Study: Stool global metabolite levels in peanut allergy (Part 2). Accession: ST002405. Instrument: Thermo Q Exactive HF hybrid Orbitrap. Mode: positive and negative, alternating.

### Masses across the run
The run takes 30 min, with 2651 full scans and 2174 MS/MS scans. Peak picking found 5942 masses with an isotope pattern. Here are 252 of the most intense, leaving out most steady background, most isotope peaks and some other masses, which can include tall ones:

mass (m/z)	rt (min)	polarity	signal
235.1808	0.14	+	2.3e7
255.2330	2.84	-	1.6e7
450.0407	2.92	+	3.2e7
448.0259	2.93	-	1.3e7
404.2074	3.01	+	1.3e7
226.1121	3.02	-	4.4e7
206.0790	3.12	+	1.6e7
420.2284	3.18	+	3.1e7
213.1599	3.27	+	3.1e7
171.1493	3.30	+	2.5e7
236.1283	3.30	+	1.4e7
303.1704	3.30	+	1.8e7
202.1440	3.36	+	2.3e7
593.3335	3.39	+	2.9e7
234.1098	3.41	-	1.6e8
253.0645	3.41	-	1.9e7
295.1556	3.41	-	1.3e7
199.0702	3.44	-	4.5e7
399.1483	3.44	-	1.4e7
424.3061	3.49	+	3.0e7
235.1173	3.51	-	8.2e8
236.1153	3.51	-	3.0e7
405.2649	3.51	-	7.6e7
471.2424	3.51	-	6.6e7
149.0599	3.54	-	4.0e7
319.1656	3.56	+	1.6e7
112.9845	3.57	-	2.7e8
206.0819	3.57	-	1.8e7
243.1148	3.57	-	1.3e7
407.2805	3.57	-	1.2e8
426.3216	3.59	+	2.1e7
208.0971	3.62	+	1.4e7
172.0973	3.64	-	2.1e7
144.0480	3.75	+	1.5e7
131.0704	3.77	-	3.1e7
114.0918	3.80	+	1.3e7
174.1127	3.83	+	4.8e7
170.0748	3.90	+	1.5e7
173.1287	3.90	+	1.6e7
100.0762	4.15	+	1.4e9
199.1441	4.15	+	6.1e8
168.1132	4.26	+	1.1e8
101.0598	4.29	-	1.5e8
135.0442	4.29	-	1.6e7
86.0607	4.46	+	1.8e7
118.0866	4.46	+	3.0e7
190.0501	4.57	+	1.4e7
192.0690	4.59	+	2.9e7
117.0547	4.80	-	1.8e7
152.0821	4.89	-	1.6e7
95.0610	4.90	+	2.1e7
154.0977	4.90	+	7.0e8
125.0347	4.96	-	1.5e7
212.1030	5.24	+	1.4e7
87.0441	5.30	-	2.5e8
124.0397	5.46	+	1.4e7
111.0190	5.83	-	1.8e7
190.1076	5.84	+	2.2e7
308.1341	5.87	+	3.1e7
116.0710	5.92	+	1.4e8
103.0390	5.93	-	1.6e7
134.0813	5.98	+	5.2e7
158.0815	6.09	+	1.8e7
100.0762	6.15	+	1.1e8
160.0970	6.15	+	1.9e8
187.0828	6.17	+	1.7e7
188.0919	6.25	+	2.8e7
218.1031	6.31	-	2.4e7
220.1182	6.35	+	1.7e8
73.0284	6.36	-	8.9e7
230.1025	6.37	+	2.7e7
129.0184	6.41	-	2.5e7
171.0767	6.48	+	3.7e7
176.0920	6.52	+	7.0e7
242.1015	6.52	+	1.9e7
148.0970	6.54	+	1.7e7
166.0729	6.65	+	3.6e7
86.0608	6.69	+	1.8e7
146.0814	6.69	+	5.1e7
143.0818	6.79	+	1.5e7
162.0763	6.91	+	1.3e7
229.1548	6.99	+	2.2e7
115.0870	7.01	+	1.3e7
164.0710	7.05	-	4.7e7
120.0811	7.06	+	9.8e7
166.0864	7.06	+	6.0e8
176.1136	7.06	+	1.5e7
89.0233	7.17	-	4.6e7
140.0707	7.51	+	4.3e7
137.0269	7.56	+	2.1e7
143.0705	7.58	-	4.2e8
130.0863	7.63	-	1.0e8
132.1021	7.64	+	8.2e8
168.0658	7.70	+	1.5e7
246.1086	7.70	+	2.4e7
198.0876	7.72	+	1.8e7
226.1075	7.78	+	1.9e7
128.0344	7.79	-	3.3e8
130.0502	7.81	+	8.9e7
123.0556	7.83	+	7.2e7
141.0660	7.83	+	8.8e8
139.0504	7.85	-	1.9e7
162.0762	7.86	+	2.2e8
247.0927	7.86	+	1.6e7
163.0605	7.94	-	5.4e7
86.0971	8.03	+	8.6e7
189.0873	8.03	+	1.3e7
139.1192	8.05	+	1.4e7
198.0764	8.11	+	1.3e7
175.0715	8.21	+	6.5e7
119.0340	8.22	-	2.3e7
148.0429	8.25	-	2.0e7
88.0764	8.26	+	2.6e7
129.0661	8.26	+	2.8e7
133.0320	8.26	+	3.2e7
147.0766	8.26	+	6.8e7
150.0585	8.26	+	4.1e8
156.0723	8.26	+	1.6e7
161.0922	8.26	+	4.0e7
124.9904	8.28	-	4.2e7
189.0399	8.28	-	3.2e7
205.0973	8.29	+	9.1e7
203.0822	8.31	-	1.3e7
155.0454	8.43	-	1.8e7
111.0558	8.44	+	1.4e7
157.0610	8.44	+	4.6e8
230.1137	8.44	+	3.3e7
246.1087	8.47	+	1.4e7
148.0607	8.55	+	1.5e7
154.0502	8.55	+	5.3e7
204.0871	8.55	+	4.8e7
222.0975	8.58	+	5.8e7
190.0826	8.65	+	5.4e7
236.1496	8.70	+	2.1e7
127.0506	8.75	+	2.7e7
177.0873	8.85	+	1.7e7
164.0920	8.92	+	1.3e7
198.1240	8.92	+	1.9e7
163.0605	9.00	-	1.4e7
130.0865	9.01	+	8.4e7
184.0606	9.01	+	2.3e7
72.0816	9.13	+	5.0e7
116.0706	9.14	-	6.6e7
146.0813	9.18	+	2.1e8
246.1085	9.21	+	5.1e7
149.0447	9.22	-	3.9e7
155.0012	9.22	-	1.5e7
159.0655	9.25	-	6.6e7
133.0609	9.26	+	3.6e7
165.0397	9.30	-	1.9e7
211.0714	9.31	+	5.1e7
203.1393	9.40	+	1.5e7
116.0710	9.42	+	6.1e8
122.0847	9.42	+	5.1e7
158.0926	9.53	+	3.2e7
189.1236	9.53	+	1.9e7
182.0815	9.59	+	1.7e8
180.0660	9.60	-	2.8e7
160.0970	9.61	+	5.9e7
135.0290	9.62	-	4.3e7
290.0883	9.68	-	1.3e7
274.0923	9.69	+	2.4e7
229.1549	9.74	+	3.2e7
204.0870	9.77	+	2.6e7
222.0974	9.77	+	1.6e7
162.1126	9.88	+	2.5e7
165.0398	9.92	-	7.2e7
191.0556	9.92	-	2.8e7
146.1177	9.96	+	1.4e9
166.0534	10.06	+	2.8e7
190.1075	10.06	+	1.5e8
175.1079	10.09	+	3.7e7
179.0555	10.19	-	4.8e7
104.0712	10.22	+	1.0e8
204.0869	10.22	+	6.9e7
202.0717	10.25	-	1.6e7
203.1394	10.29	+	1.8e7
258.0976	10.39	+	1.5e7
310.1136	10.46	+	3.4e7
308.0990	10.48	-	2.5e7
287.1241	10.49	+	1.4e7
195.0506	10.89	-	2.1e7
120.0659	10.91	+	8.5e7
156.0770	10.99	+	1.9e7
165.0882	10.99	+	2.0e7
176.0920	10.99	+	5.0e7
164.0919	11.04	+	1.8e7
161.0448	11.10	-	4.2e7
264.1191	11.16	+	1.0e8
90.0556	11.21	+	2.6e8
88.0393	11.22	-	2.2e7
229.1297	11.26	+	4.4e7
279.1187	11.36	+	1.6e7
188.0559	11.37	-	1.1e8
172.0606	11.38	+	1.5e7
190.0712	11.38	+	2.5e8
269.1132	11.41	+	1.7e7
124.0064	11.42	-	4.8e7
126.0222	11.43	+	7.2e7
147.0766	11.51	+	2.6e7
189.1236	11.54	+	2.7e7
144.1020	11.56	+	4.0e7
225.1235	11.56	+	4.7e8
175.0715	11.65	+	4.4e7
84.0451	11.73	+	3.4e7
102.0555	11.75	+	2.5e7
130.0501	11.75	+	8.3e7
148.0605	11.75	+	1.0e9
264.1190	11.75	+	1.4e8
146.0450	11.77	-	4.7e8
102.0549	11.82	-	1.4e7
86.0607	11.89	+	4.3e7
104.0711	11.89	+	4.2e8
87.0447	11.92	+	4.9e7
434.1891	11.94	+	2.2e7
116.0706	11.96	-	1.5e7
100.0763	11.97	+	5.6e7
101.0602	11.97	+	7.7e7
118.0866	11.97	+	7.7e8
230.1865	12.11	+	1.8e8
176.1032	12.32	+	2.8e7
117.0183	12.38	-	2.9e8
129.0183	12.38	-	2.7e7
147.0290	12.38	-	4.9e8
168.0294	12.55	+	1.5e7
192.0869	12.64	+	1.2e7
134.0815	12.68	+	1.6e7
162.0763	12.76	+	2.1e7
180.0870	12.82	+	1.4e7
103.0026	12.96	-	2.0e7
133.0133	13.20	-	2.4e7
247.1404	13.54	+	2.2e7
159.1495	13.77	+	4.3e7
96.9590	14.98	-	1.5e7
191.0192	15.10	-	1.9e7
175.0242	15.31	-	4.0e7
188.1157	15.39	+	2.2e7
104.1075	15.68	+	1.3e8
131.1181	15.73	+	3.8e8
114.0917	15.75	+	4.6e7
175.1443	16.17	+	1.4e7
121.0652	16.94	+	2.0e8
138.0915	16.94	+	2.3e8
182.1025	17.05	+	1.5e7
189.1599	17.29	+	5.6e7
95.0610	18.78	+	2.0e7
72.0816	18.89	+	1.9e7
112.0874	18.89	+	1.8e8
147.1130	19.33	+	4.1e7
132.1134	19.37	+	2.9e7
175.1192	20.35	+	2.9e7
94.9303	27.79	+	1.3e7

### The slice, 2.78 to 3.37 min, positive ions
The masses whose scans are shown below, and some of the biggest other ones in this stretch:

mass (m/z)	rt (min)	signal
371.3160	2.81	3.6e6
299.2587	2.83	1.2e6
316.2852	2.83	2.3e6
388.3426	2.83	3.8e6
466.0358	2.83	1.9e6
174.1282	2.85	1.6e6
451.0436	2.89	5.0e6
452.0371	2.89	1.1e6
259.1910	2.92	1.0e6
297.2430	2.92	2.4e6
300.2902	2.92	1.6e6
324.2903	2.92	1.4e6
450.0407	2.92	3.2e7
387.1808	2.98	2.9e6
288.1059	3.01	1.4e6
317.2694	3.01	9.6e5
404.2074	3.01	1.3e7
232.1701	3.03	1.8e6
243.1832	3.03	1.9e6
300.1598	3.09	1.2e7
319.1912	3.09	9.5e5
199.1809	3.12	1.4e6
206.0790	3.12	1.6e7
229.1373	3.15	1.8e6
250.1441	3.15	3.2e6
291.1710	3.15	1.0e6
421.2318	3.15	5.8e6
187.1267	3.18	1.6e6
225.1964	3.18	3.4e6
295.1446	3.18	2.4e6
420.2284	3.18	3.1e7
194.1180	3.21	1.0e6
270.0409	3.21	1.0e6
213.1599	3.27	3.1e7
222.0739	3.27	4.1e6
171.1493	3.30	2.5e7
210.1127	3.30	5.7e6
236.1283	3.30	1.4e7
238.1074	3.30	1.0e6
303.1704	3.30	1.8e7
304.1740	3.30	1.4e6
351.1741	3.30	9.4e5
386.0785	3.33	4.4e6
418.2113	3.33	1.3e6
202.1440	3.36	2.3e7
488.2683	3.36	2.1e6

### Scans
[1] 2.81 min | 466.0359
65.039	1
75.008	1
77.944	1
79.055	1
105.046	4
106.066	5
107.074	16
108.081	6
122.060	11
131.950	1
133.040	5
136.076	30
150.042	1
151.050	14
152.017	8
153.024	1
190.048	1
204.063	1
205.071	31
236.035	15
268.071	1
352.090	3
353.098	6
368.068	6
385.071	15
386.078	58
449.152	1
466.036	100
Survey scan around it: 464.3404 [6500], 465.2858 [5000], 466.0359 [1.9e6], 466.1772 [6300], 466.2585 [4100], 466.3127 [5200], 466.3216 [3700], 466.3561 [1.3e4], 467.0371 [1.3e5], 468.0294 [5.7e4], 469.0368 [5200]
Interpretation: Likely formula C16H14F3N3O6S2 ([M+H]+, ion C16H15F3N3O6S2+).
Assigned peaks: 466.036 C16H15F3N3O6S2+ precursor; 386.078 C16H15F3N3O3S+; 385.071 C16H14F3N3O3S+•; 352.090 C16H13F3N3O3+; 205.071 C8H13O6+; 151.050 C7H7N2O2+; 136.076 C8H10NO+; 133.040 C7H5N2O+

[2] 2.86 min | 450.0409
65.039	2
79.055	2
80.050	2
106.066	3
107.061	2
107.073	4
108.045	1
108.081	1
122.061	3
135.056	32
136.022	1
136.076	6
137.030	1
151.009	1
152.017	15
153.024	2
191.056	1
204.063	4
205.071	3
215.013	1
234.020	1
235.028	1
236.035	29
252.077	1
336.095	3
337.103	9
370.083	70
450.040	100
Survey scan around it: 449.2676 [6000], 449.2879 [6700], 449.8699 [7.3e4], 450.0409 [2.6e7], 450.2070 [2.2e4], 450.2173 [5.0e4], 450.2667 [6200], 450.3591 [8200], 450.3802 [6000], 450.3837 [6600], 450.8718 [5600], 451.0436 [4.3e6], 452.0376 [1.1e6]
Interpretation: Tentatively Cc1c(OCC(F)(F)F)ccnc1CSc1nc2ccc(OS(=O)(=O)O)cc2[nH]1 or a related isomer (C16H14F3N3O5S2, [M+H]+).
Assigned peaks: 450.040 C16H15F3N3O5S2+ precursor; 370.083 C16H15F3N3O2S+; 337.103 C16H14F3N3O2+•; 136.076 C8H10NO+; 135.056 C7H7N2O+

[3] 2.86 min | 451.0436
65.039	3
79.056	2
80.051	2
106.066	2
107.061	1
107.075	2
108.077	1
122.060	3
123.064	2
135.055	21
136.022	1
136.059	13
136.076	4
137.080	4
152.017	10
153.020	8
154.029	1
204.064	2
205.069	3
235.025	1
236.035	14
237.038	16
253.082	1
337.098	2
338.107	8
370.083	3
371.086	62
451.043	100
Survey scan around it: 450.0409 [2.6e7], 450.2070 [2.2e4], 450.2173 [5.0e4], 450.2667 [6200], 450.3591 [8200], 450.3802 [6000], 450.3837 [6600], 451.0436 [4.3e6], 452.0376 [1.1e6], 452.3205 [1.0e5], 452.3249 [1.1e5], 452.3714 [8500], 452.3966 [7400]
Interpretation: Tentatively Cc1c(OCC(F)(F)F)ccnc1CSc1nc2ccc(OS(=O)(=O)O)cc2[nH]1 or a related isomer (C16H14F3N3O5S2, [M+H]+). What was isolated is the M+1 isotope of that ion.

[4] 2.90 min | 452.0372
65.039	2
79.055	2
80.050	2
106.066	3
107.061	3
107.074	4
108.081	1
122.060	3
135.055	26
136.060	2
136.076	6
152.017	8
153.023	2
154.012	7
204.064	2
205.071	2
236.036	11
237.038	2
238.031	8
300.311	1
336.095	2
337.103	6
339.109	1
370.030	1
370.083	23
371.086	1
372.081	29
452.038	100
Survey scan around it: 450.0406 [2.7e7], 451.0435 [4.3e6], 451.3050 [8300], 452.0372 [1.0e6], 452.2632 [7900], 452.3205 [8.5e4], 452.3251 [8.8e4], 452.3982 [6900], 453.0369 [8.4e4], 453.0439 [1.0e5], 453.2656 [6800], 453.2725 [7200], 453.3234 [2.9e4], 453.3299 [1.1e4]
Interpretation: Tentative composition C16H15F3N3O5S2+. What was isolated is the M+2 isotope of that ion.

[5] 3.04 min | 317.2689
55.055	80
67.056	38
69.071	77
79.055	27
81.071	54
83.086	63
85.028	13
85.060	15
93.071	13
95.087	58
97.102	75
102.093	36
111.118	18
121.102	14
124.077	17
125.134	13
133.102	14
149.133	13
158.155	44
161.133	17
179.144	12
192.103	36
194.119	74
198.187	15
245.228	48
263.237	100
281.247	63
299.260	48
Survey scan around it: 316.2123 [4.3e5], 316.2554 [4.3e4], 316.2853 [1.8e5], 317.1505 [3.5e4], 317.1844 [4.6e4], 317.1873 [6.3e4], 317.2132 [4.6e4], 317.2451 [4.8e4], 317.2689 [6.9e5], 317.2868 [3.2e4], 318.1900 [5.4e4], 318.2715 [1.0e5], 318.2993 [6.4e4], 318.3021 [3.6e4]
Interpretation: Precursor loses H2O to 299.260, 2 H2O to 281.247, 3 H2O to 263.237. Fragments with one fitting formula: 111.118 C8H15+, 97.102 C7H13+, 93.071 C7H9+, 85.028 C4H5O2+, 83.086 C6H11+, 79.055 C6H7+, 69.071 C5H9+, 55.055 C4H7+.

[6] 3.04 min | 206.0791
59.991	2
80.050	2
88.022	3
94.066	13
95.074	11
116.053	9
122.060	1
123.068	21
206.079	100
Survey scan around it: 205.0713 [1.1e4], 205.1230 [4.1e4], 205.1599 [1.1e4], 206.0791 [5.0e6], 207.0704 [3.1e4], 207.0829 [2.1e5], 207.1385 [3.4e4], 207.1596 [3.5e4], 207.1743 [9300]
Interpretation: Fragments with one fitting formula: 94.066 C6H8N+, 80.050 C5H6N+.

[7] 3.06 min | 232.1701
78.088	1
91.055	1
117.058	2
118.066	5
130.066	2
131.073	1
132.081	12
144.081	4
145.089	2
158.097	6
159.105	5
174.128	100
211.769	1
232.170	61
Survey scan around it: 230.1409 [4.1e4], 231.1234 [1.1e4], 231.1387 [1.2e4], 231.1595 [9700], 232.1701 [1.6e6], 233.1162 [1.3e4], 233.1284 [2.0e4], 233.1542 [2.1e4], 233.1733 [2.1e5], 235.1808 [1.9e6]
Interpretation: Likely formula C15H21NO ([M+H]+, ion C15H22NO+).
Assigned peaks: 232.170 C15H22NO+ precursor; 174.128 C12H16N+; 158.097 C11H12N+; 144.081 C10H10N+; 132.081 C9H10N+; 118.066 C8H8N+

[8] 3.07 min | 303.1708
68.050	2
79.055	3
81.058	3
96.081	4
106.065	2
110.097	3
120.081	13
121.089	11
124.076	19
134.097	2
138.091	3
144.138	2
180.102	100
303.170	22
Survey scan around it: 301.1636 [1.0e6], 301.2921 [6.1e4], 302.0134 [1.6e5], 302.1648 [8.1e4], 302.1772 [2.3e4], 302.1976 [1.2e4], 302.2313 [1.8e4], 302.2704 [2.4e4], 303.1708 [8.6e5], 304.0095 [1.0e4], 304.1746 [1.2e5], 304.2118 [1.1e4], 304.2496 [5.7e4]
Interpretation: Tentative composition C17H23N2O3+.
Assigned peaks: 303.170 C17H23N2O3+ precursor; 180.102 C10H14NO2+; 124.076 C7H10NO+; 121.089 C8H11N+•; 120.081 C8H10N+; 96.081 C6H10N+

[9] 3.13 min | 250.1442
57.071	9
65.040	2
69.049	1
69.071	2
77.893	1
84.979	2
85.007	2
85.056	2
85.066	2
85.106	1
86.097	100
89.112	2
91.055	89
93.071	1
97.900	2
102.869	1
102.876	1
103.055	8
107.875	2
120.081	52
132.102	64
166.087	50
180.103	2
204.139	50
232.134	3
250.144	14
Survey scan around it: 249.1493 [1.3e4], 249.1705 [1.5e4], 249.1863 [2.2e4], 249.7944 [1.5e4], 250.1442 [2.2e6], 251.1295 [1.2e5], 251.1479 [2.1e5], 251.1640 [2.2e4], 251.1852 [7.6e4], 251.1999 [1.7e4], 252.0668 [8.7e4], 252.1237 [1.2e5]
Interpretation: Composition C14H20NO3+; not identified further. Class: Carboxylic acids and derivatives.
Assigned peaks: 250.144 C14H20NO3+ precursor; 204.139 C13H18NO+; 166.087 C9H12NO2+; 132.102 C6H14NO2+; 120.081 C8H10N+; 103.055 C8H7+; 91.055 C7H7+; 86.097 C5H12N+; 57.071 C4H9+

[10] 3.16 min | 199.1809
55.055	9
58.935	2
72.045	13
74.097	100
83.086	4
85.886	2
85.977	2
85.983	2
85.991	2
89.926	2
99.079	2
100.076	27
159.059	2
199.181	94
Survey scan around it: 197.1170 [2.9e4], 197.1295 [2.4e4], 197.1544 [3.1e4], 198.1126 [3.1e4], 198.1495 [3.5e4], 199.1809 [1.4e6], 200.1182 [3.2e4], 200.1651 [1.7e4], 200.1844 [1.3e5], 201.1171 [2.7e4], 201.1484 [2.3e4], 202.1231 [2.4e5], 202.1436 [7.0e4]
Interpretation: Likely formula C11H22N2O ([M+H]+, ion C11H23N2O+). Class: Organic carbonic acids and derivatives.
Possible structures for C11H22N2O [M+H]+ (probability): 3-cyclohexyl-1,1-diethylurea, CCN(CC)C(=O)NC1CCCCC1 0.20; something else 0.80
Assigned peaks: 199.181 C11H23N2O+ precursor; 100.076 C5H10NO+; 74.097 C4H12N+; 72.045 C3H6NO+; 55.055 C4H7+

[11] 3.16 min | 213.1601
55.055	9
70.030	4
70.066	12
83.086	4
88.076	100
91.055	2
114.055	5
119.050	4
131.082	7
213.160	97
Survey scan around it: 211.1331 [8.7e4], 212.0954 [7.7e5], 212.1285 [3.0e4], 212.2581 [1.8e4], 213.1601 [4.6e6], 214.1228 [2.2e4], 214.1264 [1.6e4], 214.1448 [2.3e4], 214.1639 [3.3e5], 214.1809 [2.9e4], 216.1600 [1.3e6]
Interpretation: Composition C11H21N2O2+; not identified further.
Assigned peaks: 213.160 C11H21N2O2+ precursor; 131.082 C5H11N2O2+; 114.055 C5H8NO2+; 88.076 C4H10NO+; 70.066 C4H8N+; 70.030 C3H4NO+; 55.055 C4H7+

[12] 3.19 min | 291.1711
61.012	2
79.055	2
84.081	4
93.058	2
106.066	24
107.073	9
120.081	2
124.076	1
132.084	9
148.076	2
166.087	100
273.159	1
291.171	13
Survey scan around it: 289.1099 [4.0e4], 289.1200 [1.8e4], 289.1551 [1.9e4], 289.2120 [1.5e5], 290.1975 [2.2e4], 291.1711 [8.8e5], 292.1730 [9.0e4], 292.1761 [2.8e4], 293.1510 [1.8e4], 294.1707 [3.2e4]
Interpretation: Tentative composition C16H23N2O3+.
Assigned peaks: 291.171 C16H23N2O3+ precursor; 166.087 C9H12NO2+; 106.066 C7H8N+; 84.081 C5H10N+

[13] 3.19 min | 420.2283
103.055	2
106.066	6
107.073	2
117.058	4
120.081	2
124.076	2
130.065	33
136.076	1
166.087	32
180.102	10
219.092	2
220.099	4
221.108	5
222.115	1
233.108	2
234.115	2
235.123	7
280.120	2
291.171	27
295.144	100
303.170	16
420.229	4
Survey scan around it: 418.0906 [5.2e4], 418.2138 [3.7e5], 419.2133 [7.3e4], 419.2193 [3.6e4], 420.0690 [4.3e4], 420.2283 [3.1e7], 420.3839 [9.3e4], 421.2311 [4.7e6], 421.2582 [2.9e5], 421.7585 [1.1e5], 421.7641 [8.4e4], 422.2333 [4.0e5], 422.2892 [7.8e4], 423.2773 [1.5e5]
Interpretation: Tentative composition C25H30N3O3+.
Assigned peaks: 420.229 C25H30N3O3+ precursor; 303.170 C17H23N2O3+; 295.144 C18H19N2O2+; 291.171 C16H23N2O3+; 235.123 C16H15N2+; 221.108 C15H13N2+; 180.102 C10H14NO2+; 166.087 C9H12NO2+; 130.065 C9H8N+; 106.066 C7H8N+

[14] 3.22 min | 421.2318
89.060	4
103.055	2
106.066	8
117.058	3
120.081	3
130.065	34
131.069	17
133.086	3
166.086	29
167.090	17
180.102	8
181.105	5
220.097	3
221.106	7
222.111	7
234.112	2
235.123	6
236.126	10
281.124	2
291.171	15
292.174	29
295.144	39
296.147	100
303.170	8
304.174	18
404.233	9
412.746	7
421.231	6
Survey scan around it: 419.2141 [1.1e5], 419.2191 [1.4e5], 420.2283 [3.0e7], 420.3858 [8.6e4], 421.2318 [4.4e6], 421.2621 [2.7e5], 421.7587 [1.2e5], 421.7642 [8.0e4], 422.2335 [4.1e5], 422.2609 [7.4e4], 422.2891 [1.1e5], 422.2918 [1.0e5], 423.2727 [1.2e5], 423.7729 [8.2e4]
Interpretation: Fragments with one fitting formula: 130.065 C9H8N+, 106.066 C7H8N+.

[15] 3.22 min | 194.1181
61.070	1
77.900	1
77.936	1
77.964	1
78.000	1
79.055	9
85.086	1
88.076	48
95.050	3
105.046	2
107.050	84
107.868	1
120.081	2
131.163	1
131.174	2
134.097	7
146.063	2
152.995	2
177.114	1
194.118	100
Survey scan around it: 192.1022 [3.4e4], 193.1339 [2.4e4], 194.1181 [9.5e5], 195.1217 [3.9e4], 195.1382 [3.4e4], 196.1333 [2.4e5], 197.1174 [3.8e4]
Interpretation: Likely formula C11H15NO2 ([M+H]+, ion C11H16NO2+).
Possible structures for C11H15NO2 [M+H]+ (probability): 2-(morpholin-4-ylmethyl)phenol, Oc1ccccc1CN1CCOCC1 0.14; something else 0.86
Assigned peaks: 194.118 C11H16NO2+ precursor; 134.097 C9H12N+; 107.050 C7H7O+; 88.076 C4H10NO+; 79.055 C6H7+

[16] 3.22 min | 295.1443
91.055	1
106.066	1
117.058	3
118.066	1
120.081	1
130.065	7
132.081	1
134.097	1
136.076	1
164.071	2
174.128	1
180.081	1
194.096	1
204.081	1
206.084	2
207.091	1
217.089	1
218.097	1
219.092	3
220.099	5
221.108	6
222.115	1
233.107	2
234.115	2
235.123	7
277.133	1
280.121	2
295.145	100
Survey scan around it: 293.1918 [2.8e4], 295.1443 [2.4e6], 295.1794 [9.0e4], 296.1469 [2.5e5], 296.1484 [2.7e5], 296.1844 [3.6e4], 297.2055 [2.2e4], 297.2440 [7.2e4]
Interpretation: Elutes with scan 13, whose fragments include this mass, so it may be a piece formed before the scan. Without that clue: Composition C18H19N2O2+; not identified further.
Assigned peaks: 295.145 C18H19N2O2+ precursor; 280.121 C17H16N2O2+•; 277.133 C18H17N2O+; 235.123 C16H15N2+; 234.115 C16H14N2+•; 233.107 C16H13N2+; 222.115 C15H14N2+•; 221.108 C15H13N2+; 220.099 C15H12N2+•; 219.092 C15H11N2+; 218.097 C16H12N+; 207.091 C14H11N2+; 206.084 C14H10N2+•; 204.081 C15H10N+; 194.096 C14H12N+; 180.081 C13H10N+; 174.128 C12H16N+; 164.071 C9H10NO2+; 136.076 C8H10NO+; 134.097 C9H12N+; 132.081 C9H10N+; 130.065 C9H8N+; 120.081 C8H10N+; 118.066 C8H8N+; 117.058 C8H7N+•; 106.066 C7H8N+; 91.055 C7H7+

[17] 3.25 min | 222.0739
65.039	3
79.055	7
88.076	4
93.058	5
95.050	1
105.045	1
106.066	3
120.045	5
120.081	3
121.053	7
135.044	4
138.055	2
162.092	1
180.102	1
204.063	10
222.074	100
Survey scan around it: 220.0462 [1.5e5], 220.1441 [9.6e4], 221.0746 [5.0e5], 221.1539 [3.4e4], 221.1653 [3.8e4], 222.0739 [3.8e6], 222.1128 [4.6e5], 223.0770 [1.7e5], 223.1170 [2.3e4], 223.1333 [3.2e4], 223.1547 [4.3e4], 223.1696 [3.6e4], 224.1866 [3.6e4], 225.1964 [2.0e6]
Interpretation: Precursor loses H2O to 204.063. Fragments with one fitting formula: 120.081 C8H10N+, 106.066 C7H8N+, 95.050 C6H7O+, 88.076 C4H10NO+, 79.055 C6H7+, 65.039 C5H5+. Ranked ion formulas (unconfirmed): C9H13NNaO4+ 0.47.

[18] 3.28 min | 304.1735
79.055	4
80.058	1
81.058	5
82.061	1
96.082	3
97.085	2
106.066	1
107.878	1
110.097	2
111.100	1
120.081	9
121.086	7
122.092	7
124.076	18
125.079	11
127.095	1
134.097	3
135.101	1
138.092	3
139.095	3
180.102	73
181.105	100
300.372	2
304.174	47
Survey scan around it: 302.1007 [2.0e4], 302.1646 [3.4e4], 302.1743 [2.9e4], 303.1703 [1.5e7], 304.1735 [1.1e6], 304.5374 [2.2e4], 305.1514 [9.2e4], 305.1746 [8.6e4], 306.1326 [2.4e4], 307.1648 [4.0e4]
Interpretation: Composition C17H23N2O3+; not identified further. What was isolated is the M+1 isotope of that ion.

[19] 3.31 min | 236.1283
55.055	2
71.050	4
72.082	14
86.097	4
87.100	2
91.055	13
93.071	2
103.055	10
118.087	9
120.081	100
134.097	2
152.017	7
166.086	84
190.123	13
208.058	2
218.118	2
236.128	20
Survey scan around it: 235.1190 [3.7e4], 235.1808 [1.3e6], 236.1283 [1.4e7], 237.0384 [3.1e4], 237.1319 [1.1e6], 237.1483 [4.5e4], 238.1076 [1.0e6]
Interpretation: C13H17NO3, seen as [M+H]+. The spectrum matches Phe-C4:0, CCCC(=O)NC(Cc1ccccc1)C(=O)O (MSI level 2).
Assigned peaks: 236.128 C13H18NO3+ precursor; 190.123 C12H16NO+; 166.086 C9H12NO2+ (*NC(Cc1ccccc1)C(=O)O); 120.081 C8H10N+ phenylalanine immonium; 103.055 C8H7+; 71.050 C4H7O+ (*C(=O)CCC)

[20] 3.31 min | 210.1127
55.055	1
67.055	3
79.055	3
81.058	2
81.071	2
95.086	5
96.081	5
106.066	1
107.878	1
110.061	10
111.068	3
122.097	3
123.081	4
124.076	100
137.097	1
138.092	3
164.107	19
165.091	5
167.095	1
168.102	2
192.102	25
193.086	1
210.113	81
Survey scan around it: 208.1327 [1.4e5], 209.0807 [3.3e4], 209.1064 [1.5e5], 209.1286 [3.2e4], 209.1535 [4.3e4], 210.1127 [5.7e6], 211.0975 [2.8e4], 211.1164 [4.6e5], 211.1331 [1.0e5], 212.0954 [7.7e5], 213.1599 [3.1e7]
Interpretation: Likely formula C11H15NO3 ([M+H]+, ion C11H16NO3+).
Assigned peaks: 210.113 C11H16NO3+ precursor; 192.102 C11H14NO2+; 165.091 C10H13O2+; 164.107 C10H14NO+; 124.076 C7H10NO+; 123.081 C8H11O+; 110.061 C6H8NO+; 96.081 C6H10N+; 95.086 C7H11+

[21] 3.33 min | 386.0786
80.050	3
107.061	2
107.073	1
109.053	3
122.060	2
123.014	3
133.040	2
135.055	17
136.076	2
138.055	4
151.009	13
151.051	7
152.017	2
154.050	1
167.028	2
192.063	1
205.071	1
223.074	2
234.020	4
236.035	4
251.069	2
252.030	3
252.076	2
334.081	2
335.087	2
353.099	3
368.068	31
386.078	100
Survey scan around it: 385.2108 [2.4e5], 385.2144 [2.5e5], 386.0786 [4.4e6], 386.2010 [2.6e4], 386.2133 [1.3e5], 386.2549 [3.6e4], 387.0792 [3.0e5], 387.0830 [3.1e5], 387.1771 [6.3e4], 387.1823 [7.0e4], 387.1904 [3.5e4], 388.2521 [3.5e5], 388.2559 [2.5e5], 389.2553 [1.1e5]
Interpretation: Likely formula C16H14F3N3O3S ([M+H]+, ion C16H15F3N3O3S+).
Possible structures for C16H14F3N3O3S [M+H]+ (probability): Cc1c(OCC(F)(F)F)ccnc1CS(=O)c1nc2ccc(O)cc2[nH]1 0.16; OCc1c(OCC(F)(F)F)ccnc1CSc1nc2c(O)cccc2[nH]1 (in silico) 0.04; something else 0.80
Assigned peaks: 386.078 C16H15F3N3O3S+ precursor; 368.068 C16H13F3N3O2S+; 252.076 C12H9F3N3+; 251.069 C14H10F3O+; 223.074 C13H10F3+; 151.051 C7H7N2O2+; 138.055 C7H8NO2+; 136.076 C8H10NO+; 135.055 C7H7N2O+; 133.040 C7H5N2O+

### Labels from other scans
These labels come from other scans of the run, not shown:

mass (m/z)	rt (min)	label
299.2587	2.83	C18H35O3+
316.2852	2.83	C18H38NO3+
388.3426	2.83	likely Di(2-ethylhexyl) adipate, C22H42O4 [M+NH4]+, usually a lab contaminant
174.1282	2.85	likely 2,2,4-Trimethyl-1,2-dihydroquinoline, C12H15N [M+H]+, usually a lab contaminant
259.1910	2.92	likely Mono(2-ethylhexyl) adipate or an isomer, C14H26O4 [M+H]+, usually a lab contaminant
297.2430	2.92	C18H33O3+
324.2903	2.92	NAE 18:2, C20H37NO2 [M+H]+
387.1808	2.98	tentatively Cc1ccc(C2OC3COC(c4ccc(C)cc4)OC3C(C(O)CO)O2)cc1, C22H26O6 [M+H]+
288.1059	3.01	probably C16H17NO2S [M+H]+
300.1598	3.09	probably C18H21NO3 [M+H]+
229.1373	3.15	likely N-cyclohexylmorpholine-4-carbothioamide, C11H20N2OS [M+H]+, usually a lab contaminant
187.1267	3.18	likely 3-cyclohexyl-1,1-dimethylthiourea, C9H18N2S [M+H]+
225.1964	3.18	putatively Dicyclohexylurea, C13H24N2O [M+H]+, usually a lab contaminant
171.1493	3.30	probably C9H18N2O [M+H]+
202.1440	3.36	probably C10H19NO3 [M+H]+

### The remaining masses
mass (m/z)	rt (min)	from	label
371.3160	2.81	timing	probably [M+H]+ of the molecule that gives 388.3426 (likely Di(2-ethylhexyl) adipate), usually a lab contaminant
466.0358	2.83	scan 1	probably C16H14F3N3O6S2 [M+H]+
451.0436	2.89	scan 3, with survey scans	probably an isotope peak of 450.0407
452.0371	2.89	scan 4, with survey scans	probably an isotope peak of 450.0407
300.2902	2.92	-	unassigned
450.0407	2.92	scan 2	tentatively Cc1c(OCC(F)(F)F)ccnc1CSc1nc2ccc(OS(=O)(=O)O)cc2[nH]1 or an isomer, C16H14F3N3O5S2 [M+H]+
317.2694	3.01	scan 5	unassigned
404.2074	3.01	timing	probably [M+NH4]+ of the molecule that gives 387.1808 (C22H26O6)
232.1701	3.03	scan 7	probably C15H21NO [M+H]+
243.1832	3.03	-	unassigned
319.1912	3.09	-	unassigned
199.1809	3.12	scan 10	probably C11H22N2O [M+H]+
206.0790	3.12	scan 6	unassigned
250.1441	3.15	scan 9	C14H20NO3+
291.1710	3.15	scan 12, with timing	C16H23N2O3+, probably an in-source fragment of the molecule that gives 420.2284 (tentatively C25H30N3O3+)
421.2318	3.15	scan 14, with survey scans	probably an isotope peak of 420.2284
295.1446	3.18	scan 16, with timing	C18H19N2O2+, probably an in-source fragment of the molecule that gives 420.2284 (tentatively C25H30N3O3+)
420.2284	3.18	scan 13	tentatively C25H30N3O3+
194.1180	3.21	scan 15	probably C11H15NO2 [M+H]+
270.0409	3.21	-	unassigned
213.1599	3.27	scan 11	C11H21N2O2+
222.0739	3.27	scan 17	unassigned
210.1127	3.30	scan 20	probably C11H15NO3 [M+H]+
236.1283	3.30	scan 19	putatively Phe-C4:0, C13H17NO3 [M+H]+
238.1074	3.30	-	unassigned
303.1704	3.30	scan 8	tentatively C17H23N2O3+
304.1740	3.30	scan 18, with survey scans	probably an isotope peak of 303.1704
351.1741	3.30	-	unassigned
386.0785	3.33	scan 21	probably C16H14F3N3O3S [M+H]+
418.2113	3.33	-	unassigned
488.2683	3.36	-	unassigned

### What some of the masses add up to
- At 2.83 min, 2 masses probably come from one molecule, likely Di(2-ethylhexyl) adipate (C22H42O4), usually a lab contaminant: 388.3426 [M+NH4]+ and 371.3160 [M+H]+.
- At 2.98 min, 2 masses probably come from one molecule, tentatively Cc1ccc(C2OC3COC(c4ccc(C)cc4)OC3C(C(O)CO)O2)cc1 (C22H26O6): 387.1808 [M+H]+ and 404.2074 [M+NH4]+.